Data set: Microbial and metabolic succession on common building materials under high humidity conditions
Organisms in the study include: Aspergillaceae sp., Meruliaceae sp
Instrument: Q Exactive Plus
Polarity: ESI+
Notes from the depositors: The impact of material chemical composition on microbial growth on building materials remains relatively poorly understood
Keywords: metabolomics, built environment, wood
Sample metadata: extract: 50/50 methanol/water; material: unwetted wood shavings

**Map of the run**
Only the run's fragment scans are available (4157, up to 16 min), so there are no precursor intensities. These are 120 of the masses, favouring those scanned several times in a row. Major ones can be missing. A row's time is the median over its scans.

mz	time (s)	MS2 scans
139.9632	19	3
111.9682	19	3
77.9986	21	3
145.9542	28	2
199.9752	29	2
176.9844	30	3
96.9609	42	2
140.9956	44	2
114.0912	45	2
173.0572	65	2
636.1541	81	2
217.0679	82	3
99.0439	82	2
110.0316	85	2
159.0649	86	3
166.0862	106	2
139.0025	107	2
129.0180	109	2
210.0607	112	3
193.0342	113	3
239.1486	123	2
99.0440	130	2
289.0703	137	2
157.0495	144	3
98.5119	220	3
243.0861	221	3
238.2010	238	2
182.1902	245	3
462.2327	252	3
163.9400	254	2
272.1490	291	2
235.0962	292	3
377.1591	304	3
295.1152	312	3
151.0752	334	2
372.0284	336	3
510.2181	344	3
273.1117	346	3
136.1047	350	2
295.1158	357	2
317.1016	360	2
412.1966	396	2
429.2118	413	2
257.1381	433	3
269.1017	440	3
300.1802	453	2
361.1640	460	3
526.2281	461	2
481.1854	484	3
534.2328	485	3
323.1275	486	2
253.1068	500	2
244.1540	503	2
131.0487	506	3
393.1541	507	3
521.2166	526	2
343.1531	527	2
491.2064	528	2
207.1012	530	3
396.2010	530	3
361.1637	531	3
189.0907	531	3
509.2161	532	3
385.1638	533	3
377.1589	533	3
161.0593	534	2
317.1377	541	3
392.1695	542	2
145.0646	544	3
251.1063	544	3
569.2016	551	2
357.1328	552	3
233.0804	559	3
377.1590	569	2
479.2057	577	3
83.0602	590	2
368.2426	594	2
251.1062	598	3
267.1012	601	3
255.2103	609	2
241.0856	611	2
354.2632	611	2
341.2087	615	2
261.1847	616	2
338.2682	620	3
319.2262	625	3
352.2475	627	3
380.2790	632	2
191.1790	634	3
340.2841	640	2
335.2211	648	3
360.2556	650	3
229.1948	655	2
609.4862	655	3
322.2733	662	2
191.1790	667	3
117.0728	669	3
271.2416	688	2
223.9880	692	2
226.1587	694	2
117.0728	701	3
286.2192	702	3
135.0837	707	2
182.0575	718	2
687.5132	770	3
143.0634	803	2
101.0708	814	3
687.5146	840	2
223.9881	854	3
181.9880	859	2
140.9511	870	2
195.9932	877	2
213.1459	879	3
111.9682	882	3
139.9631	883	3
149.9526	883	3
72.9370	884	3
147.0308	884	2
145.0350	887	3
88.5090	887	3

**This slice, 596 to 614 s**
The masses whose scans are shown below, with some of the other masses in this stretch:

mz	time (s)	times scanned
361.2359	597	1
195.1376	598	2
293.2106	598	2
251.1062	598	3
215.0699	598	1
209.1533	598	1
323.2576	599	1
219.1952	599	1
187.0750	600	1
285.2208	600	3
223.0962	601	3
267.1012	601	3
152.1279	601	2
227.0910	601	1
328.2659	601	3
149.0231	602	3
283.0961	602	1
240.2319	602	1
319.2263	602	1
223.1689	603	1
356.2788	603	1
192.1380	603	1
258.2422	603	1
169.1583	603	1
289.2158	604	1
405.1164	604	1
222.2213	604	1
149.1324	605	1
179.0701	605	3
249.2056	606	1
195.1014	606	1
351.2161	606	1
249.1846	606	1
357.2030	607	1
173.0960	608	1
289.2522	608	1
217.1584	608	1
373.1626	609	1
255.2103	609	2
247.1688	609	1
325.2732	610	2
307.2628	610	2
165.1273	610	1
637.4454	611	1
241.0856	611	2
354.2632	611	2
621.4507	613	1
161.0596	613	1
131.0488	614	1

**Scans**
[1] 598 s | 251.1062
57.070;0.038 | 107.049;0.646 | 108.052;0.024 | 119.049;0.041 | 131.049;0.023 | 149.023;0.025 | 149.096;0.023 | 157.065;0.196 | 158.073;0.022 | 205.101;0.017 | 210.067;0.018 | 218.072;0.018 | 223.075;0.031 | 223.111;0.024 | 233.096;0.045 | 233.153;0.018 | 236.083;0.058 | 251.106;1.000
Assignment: Composition C17H15O2+; not identified further.
Peak assignments:
  107.049: C7H7O+ (C10H8O lost)
  119.049: C8H7O+ (C9H8O lost)
  157.065: C11H9O+ (C6H6O lost)
  223.075: C15H11O2+ (C2H4 lost)
  233.096: C17H13O+ (H2O lost)
  251.106: C17H15O2+ (precursor)

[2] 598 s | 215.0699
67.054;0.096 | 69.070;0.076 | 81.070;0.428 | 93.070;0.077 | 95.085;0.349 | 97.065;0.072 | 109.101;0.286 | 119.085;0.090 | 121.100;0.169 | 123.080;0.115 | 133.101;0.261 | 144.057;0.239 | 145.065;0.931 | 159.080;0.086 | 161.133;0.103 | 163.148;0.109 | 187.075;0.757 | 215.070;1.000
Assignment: Composition C13H11O3+; not identified further.
Peak assignments:
  67.054: C5H7+ (C8H4O3 lost)
  144.057: C10H8O+•
  145.065: C10H9O+ (C3H2O2 lost)
  159.080: C11H11O+ (C2O2 lost)
  187.075: C12H11O2+ (CO lost)
  215.070: C13H11O3+ (precursor)

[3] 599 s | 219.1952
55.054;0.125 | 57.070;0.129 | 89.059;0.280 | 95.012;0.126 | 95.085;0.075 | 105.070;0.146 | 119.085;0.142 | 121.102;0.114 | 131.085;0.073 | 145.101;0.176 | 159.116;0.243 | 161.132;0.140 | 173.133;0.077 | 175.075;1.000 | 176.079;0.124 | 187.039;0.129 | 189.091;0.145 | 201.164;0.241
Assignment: Ion formula probably C12H27O3+. Some main peaks are unassigned, so the spectrum may be mixed.

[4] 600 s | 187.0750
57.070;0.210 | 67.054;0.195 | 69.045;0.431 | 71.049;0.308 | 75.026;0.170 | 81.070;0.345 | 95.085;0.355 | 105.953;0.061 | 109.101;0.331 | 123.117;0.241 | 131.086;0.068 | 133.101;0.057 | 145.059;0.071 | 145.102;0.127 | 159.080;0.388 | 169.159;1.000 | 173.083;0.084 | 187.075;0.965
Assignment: Composition C12H11O2+; not identified further. May be an in-source fragment.

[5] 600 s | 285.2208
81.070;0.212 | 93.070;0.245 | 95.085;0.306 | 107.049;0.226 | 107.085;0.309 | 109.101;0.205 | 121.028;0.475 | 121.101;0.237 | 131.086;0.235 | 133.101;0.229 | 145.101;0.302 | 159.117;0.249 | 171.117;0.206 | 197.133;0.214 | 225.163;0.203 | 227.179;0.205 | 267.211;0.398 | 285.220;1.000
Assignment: Composition C20H29O+; not identified further.
Peak assignments:
  81.070: C6H9+
  93.070: C7H9+ (C13H20O lost)
  95.085: C7H11+ (C13H18O lost)
  107.049: C7H7O+ (C13H22 lost)
  107.085: C8H11+ (C12H18O lost)
  109.101: C8H13+ (C12H16O lost)
  121.101: C9H13+ (C11H16O lost)
  131.086: C10H11+ (C10H18O lost)
  133.101: C10H13+ (C10H16O lost)
  145.101: C11H13+ (C9H16O lost)
  159.117: C12H15+ (C8H14O lost)
  171.117: C13H15+ (C7H14O lost)
  197.133: C15H17+ (C5H12O lost)
  225.163: C17H21+ (C3H8O lost)
  227.179: C17H23+ (C3H6O lost)
  267.211: C20H27+ (H2O lost)
  285.220: C20H29O+ (precursor)

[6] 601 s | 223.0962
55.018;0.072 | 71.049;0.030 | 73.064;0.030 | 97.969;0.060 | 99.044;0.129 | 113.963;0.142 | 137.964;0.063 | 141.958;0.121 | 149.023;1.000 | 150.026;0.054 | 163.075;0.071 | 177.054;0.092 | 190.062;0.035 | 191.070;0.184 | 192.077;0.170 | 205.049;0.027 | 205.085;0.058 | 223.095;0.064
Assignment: Tentatively Diethyl phthalate, CCOC(=O)c1ccccc1C(=O)OCC (C12H14O4, [M+H]+). Class: Benzene and substituted derivatives.
Peak assignments:
  55.018: C3H3O+ (C9H12O3 lost)
  99.044: C5H7O2+ (C7H8O2 lost)
  149.023: C8H5O3+ (C4H10O lost)
  163.075: C10H11O2+ (C2H4O2 lost)
  177.054: C10H9O3+ (C2H6O lost)
  191.070: C11H11O3+ (CH4O lost)
  192.077: C11H12O3+•
  205.085: C12H13O3+ (H2O lost)
  223.095: C12H15O4+ (precursor)
Candidates for C12H14O4 [M+H]+, with the chance of each:
  60% Diethyl phthalate, CCOC(=O)c1ccccc1C(=O)OCC
  40% other

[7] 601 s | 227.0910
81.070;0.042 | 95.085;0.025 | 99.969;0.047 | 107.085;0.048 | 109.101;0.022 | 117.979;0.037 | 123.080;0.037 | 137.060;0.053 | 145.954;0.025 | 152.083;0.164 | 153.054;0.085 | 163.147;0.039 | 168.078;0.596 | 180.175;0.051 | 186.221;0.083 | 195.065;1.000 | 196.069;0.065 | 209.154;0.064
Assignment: Likely Methyl 3,4,5-trimethoxybenzoate, COC(=O)c1cc(OC)c(OC)c(OC)c1 (C11H14O5, [M+H]+). Class: Benzene and substituted derivatives.
Peak assignments:
  81.070: C6H9+ (C5H6O5 lost)
  107.085: C8H11+ (C3H4O5 lost)
  137.060: C8H9O2+ (C3H6O3 lost)
  152.083: C9H12O2+•
  153.054: C8H9O3+ (C3H6O2 lost)
  168.078: C9H12O3+•
  195.065: C10H11O4+ (CH4O lost)
Candidates for C11H14O5 [M+H]+, with the chance of each:
  71% Methyl 3,4,5-trimethoxybenzoate, COC(=O)c1cc(OC)c(OC)c(OC)c1
  5% COC=C1C=C(OC)C(OC)=C1C(=O)OC
  24% other

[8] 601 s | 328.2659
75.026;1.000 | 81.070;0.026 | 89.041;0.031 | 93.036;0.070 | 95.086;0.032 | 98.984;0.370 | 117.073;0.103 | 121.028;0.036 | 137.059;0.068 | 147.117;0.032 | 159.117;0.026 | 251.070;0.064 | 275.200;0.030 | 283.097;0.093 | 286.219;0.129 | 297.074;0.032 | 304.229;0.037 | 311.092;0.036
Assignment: Ion formula probably C19H38NOS+. This scan alone may not settle the call.
Peak assignments:
  75.026: C3H7S+
  93.036: C3H9OS+
  117.073: C6H13S+
  286.219: C16H32NOS+ (C3H6 lost)

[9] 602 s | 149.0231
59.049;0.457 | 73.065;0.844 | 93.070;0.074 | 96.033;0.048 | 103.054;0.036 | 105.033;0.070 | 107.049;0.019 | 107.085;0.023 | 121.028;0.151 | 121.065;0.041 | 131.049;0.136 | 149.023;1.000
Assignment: Composition C8H5O3+; not identified further. May be an in-source fragment. Some main peaks are unassigned, so the spectrum may be mixed.

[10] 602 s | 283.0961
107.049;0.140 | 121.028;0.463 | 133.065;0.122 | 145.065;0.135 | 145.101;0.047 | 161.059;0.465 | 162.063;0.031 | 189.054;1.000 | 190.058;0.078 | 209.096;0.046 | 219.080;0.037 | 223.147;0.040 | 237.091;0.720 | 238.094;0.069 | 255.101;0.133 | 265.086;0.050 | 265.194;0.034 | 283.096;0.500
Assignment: Composition C17H15O4+; not identified further.
Peak assignments:
  107.049: C7H7O+ (C10H8O3 lost)
  121.028: C7H5O2+ (C10H10O2 lost)
  133.065: C9H9O+ (C8H6O3 lost)
  145.065: C10H9O+ (C7H6O3 lost)
  161.059: C10H9O2+ (C7H6O2 lost)
  189.054: C11H9O3+ (C6H6O lost)
  209.096: C15H13O+ (C2H2O3 lost)
  237.091: C16H13O2+ (CH2O2 lost)
  255.101: C16H15O3+ (CO lost)
  265.086: C17H13O3+ (H2O lost)
  283.096: C17H15O4+ (precursor)

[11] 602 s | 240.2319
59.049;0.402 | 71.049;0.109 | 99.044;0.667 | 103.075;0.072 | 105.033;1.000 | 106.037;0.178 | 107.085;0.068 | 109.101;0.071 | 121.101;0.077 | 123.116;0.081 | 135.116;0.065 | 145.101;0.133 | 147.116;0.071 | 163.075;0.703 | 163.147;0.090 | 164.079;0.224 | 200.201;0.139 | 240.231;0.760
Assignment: Likely formula C15H26O ([M+NH4]+, ion C15H30NO+).

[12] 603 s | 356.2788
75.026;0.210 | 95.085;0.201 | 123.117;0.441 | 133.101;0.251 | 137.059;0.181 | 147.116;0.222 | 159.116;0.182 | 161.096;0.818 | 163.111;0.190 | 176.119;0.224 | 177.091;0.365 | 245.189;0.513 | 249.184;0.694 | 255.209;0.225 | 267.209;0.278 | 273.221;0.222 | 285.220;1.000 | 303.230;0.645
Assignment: Likely formula C20H34O4 ([M+NH4]+, ion C20H38NO4+).
Peak assignments:
  95.085: C7H11+
  123.117: C9H15+
  133.101: C10H13+
  137.059: C8H9O2+
  147.116: C11H15+
  159.116: C12H15+
  161.096: C11H13O+
  163.111: C11H15O+
  176.119: C12H16O+•
  177.091: C11H13O2+
  245.189: C17H25O+
  273.221: C19H29O+
  285.220: C20H29O+
  303.230: C20H31O2+ (2 H2O + NH3 lost)
Candidates for C20H34O4 [M+NH4]+, with the chance of each:
  10% CC(CCC1(C)C(C)CCC2(CO)C(CO)=CCCC21)CC(=O)O
  90% other

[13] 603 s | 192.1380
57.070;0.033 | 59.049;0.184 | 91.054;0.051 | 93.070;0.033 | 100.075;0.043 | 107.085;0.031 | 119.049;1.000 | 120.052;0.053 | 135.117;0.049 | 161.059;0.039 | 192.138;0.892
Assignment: Composition C12H18NO+; not identified further. Class: Benzene and substituted derivatives.
Peak assignments:
  59.049: C3H7O+ (C9H11N lost)
  91.054: C7H7+ (C5H11NO lost)
  100.075: C5H10NO+ (C7H8 lost)
  119.049: C8H7O+ (C4H11N lost)
  135.117: C10H15+ (C2H3NO lost)
  192.138: C12H18NO+ (precursor)

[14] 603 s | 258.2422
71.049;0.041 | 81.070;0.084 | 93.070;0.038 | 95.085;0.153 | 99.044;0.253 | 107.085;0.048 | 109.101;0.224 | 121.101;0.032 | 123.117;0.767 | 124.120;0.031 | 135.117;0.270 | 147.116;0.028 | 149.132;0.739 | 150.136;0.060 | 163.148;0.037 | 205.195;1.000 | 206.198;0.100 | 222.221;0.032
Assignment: Tentatively CC(C)(O)C1CCC2(C)CCCC(C)(O)C2C1 (C15H28O2, [M+NH4]+).
Peak assignments:
  71.049: C4H7O+ (C11H25NO lost)
  81.070: C6H9+
  95.085: C7H11+
  99.044: C5H7O2+
  107.085: C8H11+
  109.101: C8H13+
  123.117: C9H15+
  135.117: C10H15+
  205.195: C15H25+ (2 H2O + NH3 lost)
Candidates for C15H28O2 [M+NH4]+, with the chance of each:
  64% CC(C)(O)C1CCC2(C)CCCC(C)(O)C2C1
  5% Auberganol, CC1C(O)CCC2(C)CCC(C(C)(C)O)CC12
  4% Cyclonerodiol, CC(C)=CCCC(C)(O)C1CCC(C)(O)C1C
  27% other

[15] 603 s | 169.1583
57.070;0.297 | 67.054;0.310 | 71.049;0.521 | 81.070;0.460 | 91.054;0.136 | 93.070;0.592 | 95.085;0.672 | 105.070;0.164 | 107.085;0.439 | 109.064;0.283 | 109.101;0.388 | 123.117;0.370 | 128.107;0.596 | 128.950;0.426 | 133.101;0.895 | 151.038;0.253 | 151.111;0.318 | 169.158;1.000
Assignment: Likely formula C11H20O ([M+H]+, ion C11H21O+).

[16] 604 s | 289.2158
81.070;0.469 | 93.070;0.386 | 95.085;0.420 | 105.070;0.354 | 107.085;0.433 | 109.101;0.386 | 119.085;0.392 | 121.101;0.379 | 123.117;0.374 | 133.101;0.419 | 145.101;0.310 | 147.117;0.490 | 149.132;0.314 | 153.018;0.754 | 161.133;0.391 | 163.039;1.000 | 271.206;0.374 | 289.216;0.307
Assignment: Composition C19H29O2+; not identified further.
Peak assignments:
  81.070: C6H9+
  93.070: C7H9+ (C12H20O2 lost)
  95.085: C7H11+ (C12H18O2 lost)
  105.070: C8H9+ (C11H20O2 lost)
  107.085: C8H11+ (C11H18O2 lost)
  109.101: C8H13+ (C11H16O2 lost)
  119.085: C9H11+ (C10H18O2 lost)
  121.101: C9H13+ (C10H16O2 lost)
  123.117: C9H15+ (C10H14O2 lost)
  133.101: C10H13+ (C9H16O2 lost)
  145.101: C11H13+ (C8H16O2 lost)
  147.117: C11H15+ (C8H14O2 lost)
  149.132: C11H17+ (C8H12O2 lost)
  161.133: C12H17+ (C7H12O2 lost)
  271.206: C19H27O+ (H2O lost)
  289.216: C19H29O2+ (precursor)

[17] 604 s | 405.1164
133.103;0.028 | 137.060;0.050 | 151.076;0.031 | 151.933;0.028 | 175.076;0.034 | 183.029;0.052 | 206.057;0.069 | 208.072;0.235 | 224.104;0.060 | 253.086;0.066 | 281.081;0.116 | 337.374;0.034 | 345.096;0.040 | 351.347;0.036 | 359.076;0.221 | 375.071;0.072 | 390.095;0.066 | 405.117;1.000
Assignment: Neutral losses: C2H6O to 359.076, C2H4O2 to 345.096. Ranked ion formulas (unconfirmed): C20H21O9+ 0.53; C14H22N4O8P+ 0.10. The first would be C20H20O9 as [M+H]+. Under C20H21O9+: fragment formulas: 375.071 C18H15O9+, 359.076 C18H15O8+, 345.096 C18H17O7+, 281.081 C17H13O4+, 253.086 C16H13O3+, 183.029 C8H7O5+, 175.076 C11H11O2+, 151.076 C9H11O2+, 137.060 C8H9O2+.

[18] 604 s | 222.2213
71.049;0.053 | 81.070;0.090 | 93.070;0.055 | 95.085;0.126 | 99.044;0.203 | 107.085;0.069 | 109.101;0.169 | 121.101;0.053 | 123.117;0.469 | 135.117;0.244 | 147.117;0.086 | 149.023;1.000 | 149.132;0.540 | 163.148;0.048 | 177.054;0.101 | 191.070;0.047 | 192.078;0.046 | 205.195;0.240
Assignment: Likely formula C15H24 ([M+NH4]+, ion C15H28N+).
Peak assignments:
  81.070: C6H9+ (C9H19N lost)
  93.070: C7H9+ (C8H19N lost)
  95.085: C7H11+ (C8H17N lost)
  107.085: C8H11+ (C7H17N lost)
  109.101: C8H13+ (C7H15N lost)
  121.101: C9H13+ (C6H15N lost)
  123.117: C9H15+ (C6H13N lost)
  135.117: C10H15+ (C5H13N lost)
  149.132: C11H17+ (C4H11N lost)
  163.148: C12H19+ (C3H9N lost)
  205.195: C15H25+ (NH3 lost)

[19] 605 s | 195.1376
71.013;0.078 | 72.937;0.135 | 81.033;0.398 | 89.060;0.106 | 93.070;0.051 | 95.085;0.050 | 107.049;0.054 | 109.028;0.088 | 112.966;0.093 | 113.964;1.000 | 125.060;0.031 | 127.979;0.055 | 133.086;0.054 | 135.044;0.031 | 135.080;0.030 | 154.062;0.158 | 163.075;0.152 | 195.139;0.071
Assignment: Likely formula C12H18O2 ([M+H]+, ion C12H19O2+). Some main peaks are unassigned, so the spectrum may be mixed.

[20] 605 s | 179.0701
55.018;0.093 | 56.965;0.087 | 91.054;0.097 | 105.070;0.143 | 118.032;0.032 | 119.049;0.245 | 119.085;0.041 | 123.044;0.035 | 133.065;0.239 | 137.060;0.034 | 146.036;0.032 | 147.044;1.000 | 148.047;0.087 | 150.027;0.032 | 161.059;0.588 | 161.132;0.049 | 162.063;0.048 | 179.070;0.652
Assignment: Putatively Coniferyl aldehyde (C10H10O3, [M+H]+): COc1cc(C=CC=O)ccc1O. Belongs to Benzenoids > Phenols.
Peak assignments:
  55.018: C3H3O+ (C7H8O2 lost)
  91.054: C7H7+ benzyl/tropylium
  105.070: C8H9+ (C2H2O3 lost)
  119.049: C8H7O+ (C2H4O2 lost)
  123.044: C7H7O2+ (piece *c1ccc(O)c(OC)c1)
  133.065: C9H9O+ (CH2O2 lost)
  137.060: C8H9O2+ (C2H2O lost)
  147.044: C9H7O2+ coumaroyl acylium
  161.059: C10H9O2+ (H2O lost)
  179.070: C10H11O3+ (precursor)

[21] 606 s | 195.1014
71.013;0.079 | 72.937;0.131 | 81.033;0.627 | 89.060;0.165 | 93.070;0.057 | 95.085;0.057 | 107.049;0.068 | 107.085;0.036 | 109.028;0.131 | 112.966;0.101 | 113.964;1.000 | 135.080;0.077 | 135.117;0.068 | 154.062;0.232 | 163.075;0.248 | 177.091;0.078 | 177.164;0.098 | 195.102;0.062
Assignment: Likely formula C11H14O3 ([M+H]+, ion C11H15O3+). This scan alone may not settle the call.
Peak assignments:
  71.013: C3H3O2+ (C8H12O lost)
  81.033: C5H5O+ (C6H10O2 lost)
  93.070: C7H9+ (C4H6O3 lost)
  95.085: C7H11+ (C4H4O3 lost)
  107.049: C7H7O+ (C4H8O2 lost)
  109.028: C6H5O2+ (C5H10O lost)
  135.080: C9H11O+ (C2H4O2 lost)
  154.062: C8H10O3+•
  163.075: C10H11O2+ (CH4O lost)
  177.091: C11H13O2+ (H2O lost)
  195.102: C11H15O3+ (precursor)

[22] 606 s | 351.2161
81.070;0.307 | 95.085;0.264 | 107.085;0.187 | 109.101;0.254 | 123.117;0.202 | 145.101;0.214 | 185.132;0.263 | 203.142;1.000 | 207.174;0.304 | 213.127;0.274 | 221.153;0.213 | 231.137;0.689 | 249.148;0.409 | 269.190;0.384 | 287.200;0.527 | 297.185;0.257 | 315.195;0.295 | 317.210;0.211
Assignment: Composition C20H31O5+; not identified further.
Peak assignments:
  81.070: C6H9+
  95.085: C7H11+
  107.085: C8H11+
  109.101: C8H13+
  123.117: C9H15+
  145.101: C11H13+
  185.132: C14H17+ (C6H14O5 lost)
  203.142: C14H19O+ (C6H12O4 lost)
  207.174: C14H23O+ (C6H8O4 lost)
  221.153: C14H21O2+ (C6H10O3 lost)
  231.137: C15H19O2+ (C5H12O3 lost)
  249.148: C15H21O3+ (C5H10O2 lost)
  269.190: C19H25O+
  287.200: C19H27O2+ (CH2O2 + H2O lost)
  297.185: C20H25O2+ (3 H2O lost)
  315.195: C20H27O3+ (2 H2O lost)

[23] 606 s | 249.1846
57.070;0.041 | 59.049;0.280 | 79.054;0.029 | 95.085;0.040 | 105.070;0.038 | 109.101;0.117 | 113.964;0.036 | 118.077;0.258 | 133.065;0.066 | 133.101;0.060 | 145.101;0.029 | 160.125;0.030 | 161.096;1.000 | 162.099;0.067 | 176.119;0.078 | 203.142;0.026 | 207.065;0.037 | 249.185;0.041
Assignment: Likely formula C16H24O2 ([M+H]+, ion C16H25O2+).
Peak assignments:
  57.070: C4H9+ (C12H16O2 lost)
  59.049: C3H7O+ (C13H18O lost)
  109.101: C8H13+ (C8H12O2 lost)
  118.077: C9H10+•
  133.065: C9H9O+ (C7H16O lost)
  133.101: C10H13+ (C6H12O2 lost)
  161.096: C11H13O+ (C5H12O lost)
  249.185: C16H25O2+ (precursor)

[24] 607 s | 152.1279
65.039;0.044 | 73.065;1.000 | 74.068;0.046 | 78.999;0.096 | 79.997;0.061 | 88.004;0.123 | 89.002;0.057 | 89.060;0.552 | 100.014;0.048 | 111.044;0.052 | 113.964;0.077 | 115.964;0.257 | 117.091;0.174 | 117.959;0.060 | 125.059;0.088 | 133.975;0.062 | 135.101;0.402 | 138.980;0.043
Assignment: Tentatively 2-(2-Ethoxyethoxy)ethanol, CCOCCOCCO (C6H14O3, [M+NH4]+). Class: Organooxygen compounds.
Peak assignments:
  65.039: C5H5+
  73.065: C4H9O+
  89.060: C4H9O2+
  117.091: C6H13O2+ (H2O + NH3 lost)
  135.101: C6H15O3+ (NH3 lost)
Candidates for C6H14O3 [M+NH4]+, with the chance of each:
  67% 2-(2-Ethoxyethoxy)ethanol, CCOCCOCCO
  33% other

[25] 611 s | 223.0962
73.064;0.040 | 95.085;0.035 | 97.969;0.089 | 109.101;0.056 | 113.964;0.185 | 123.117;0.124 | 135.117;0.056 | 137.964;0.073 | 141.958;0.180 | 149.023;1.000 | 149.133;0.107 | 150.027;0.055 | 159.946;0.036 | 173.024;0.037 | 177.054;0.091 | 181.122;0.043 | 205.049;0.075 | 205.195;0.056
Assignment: Tentatively Diethyl phthalate, CCOC(=O)c1ccccc1C(=O)OCC (C12H14O4, [M+H]+). Class: Benzene and substituted derivatives.
Peak assignments:
  73.064: C4H9O+ (C8H6O3 lost)
  109.101: C8H13+ (C4H2O4 lost)
  123.117: C9H15+ (C3O4 lost)
  135.117: C10H15+ (C2O4 lost)
  149.023: C8H5O3+ (C4H10O lost)
  177.054: C10H9O3+ (C2H6O lost)
Candidates for C12H14O4 [M+H]+, with the chance of each:
  60% Diethyl phthalate, CCOC(=O)c1ccccc1C(=O)OCC
  40% other

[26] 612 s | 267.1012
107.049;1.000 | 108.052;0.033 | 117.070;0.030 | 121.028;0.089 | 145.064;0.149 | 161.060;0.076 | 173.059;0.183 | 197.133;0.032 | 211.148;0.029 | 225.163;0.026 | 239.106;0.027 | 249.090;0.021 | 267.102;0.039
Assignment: Composition C17H15O3+; not identified further.
Peak assignments:
  107.049: C7H7O+ (C10H8O2 lost)
  121.028: C7H5O2+ (C10H10O lost)
  145.064: C10H9O+ (C7H6O2 lost)
  161.060: C10H9O2+ (C7H6O lost)
  173.059: C11H9O2+ (C6H6O lost)
  267.102: C17H15O3+ (precursor)

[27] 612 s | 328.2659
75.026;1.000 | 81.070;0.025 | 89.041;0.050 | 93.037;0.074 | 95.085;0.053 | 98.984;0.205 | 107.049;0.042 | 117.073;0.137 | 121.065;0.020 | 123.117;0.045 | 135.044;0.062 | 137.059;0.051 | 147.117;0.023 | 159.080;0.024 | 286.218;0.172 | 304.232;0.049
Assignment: Ion formula probably C19H38NOS+. This scan alone may not settle the call.
Peak assignments:
  75.026: C3H7S+
  89.041: C4H9S+
  93.037: C3H9OS+
  95.085: C7H11+
  107.049: C7H7O+
  117.073: C6H13S+
  123.117: C9H15+
  286.218: C16H32NOS+ (C3H6 lost)

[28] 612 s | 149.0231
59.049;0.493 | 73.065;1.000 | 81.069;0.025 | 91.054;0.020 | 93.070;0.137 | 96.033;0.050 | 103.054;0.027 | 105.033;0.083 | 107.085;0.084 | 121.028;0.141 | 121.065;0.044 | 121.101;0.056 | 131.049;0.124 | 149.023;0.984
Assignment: Composition C8H5O3+; not identified further. May be an in-source fragment. Some main peaks are unassigned, so the spectrum may be mixed.

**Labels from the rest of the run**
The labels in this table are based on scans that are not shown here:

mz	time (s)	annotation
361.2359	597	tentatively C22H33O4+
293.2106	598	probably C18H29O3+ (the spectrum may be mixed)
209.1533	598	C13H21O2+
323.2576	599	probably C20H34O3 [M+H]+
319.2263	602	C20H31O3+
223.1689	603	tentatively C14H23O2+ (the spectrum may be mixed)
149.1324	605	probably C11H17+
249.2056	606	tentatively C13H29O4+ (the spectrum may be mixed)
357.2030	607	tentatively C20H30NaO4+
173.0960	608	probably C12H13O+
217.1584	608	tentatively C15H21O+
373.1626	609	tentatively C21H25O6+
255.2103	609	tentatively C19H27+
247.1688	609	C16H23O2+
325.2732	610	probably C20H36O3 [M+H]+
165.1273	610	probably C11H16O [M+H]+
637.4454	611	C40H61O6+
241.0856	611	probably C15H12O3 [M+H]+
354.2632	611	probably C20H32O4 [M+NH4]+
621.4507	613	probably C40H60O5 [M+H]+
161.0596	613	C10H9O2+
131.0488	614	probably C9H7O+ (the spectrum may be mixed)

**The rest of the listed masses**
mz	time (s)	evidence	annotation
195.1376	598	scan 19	probably C12H18O2 [M+H]+ (the spectrum may be mixed)
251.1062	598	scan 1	C17H15O2+
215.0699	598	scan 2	C13H11O3+
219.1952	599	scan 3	tentatively C12H27O3+ (the spectrum may be mixed)
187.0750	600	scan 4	probably C12H11O2+
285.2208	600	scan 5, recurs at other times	C20H29O+ (perhaps background, or a peak's tail)
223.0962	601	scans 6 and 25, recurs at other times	tentatively Diethyl phthalate, C12H14O4 [M+H]+, usually a lab contaminant (perhaps background, or a peak's tail)
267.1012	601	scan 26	C17H15O3+
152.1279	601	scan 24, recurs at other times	tentatively 2-(2-Ethoxyethoxy)ethanol, C6H14O3 [M+NH4]+, usually a lab contaminant (perhaps background, or a peak's tail)
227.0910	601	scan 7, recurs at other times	likely Methyl 3,4,5-trimethoxybenzoate, C11H14O5 [M+H]+ (perhaps background, or a peak's tail)
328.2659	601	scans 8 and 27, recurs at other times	tentatively C19H38NOS+ (perhaps background, or a peak's tail)
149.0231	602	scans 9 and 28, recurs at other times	probably C8H5O3+ (the spectrum may be mixed) (perhaps background, or a peak's tail)
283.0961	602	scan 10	C17H15O4+
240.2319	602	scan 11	probably C15H26O [M+NH4]+
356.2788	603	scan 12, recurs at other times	probably C20H34O4 [M+NH4]+ (perhaps background, or a peak's tail)
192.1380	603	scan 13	C12H18NO+
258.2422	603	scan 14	tentatively CC(C)(O)C1CCC2(C)CCCC(C)(O)C2C1, C15H28O2 [M+NH4]+
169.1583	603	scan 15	probably C11H20O [M+H]+
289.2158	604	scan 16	C19H29O2+
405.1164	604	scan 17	unknown
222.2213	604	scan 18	probably C15H24 [M+NH4]+
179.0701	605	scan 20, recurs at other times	putatively Coniferyl aldehyde, C10H10O3 [M+H]+ (perhaps background, or a peak's tail)
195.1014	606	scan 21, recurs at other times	probably C11H14O3 [M+H]+ (perhaps background, or a peak's tail)
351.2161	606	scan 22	C20H31O5+
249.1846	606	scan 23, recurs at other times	probably C16H24O2 [M+H]+ (perhaps background, or a peak's tail)
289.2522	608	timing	probably [M+H-2H2O]+ of the molecule that gives 325.2732 (C20H36O3)
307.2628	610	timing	probably [M+H-H2O]+ of the molecule that gives 325.2732 (C20H36O3)

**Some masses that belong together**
- At 610 s, 3 masses probably come from one molecule, C20H36O3: 325.2732 [M+H]+, 307.2628 [M+H-H2O]+ and 289.2522 [M+H-2H2O]+.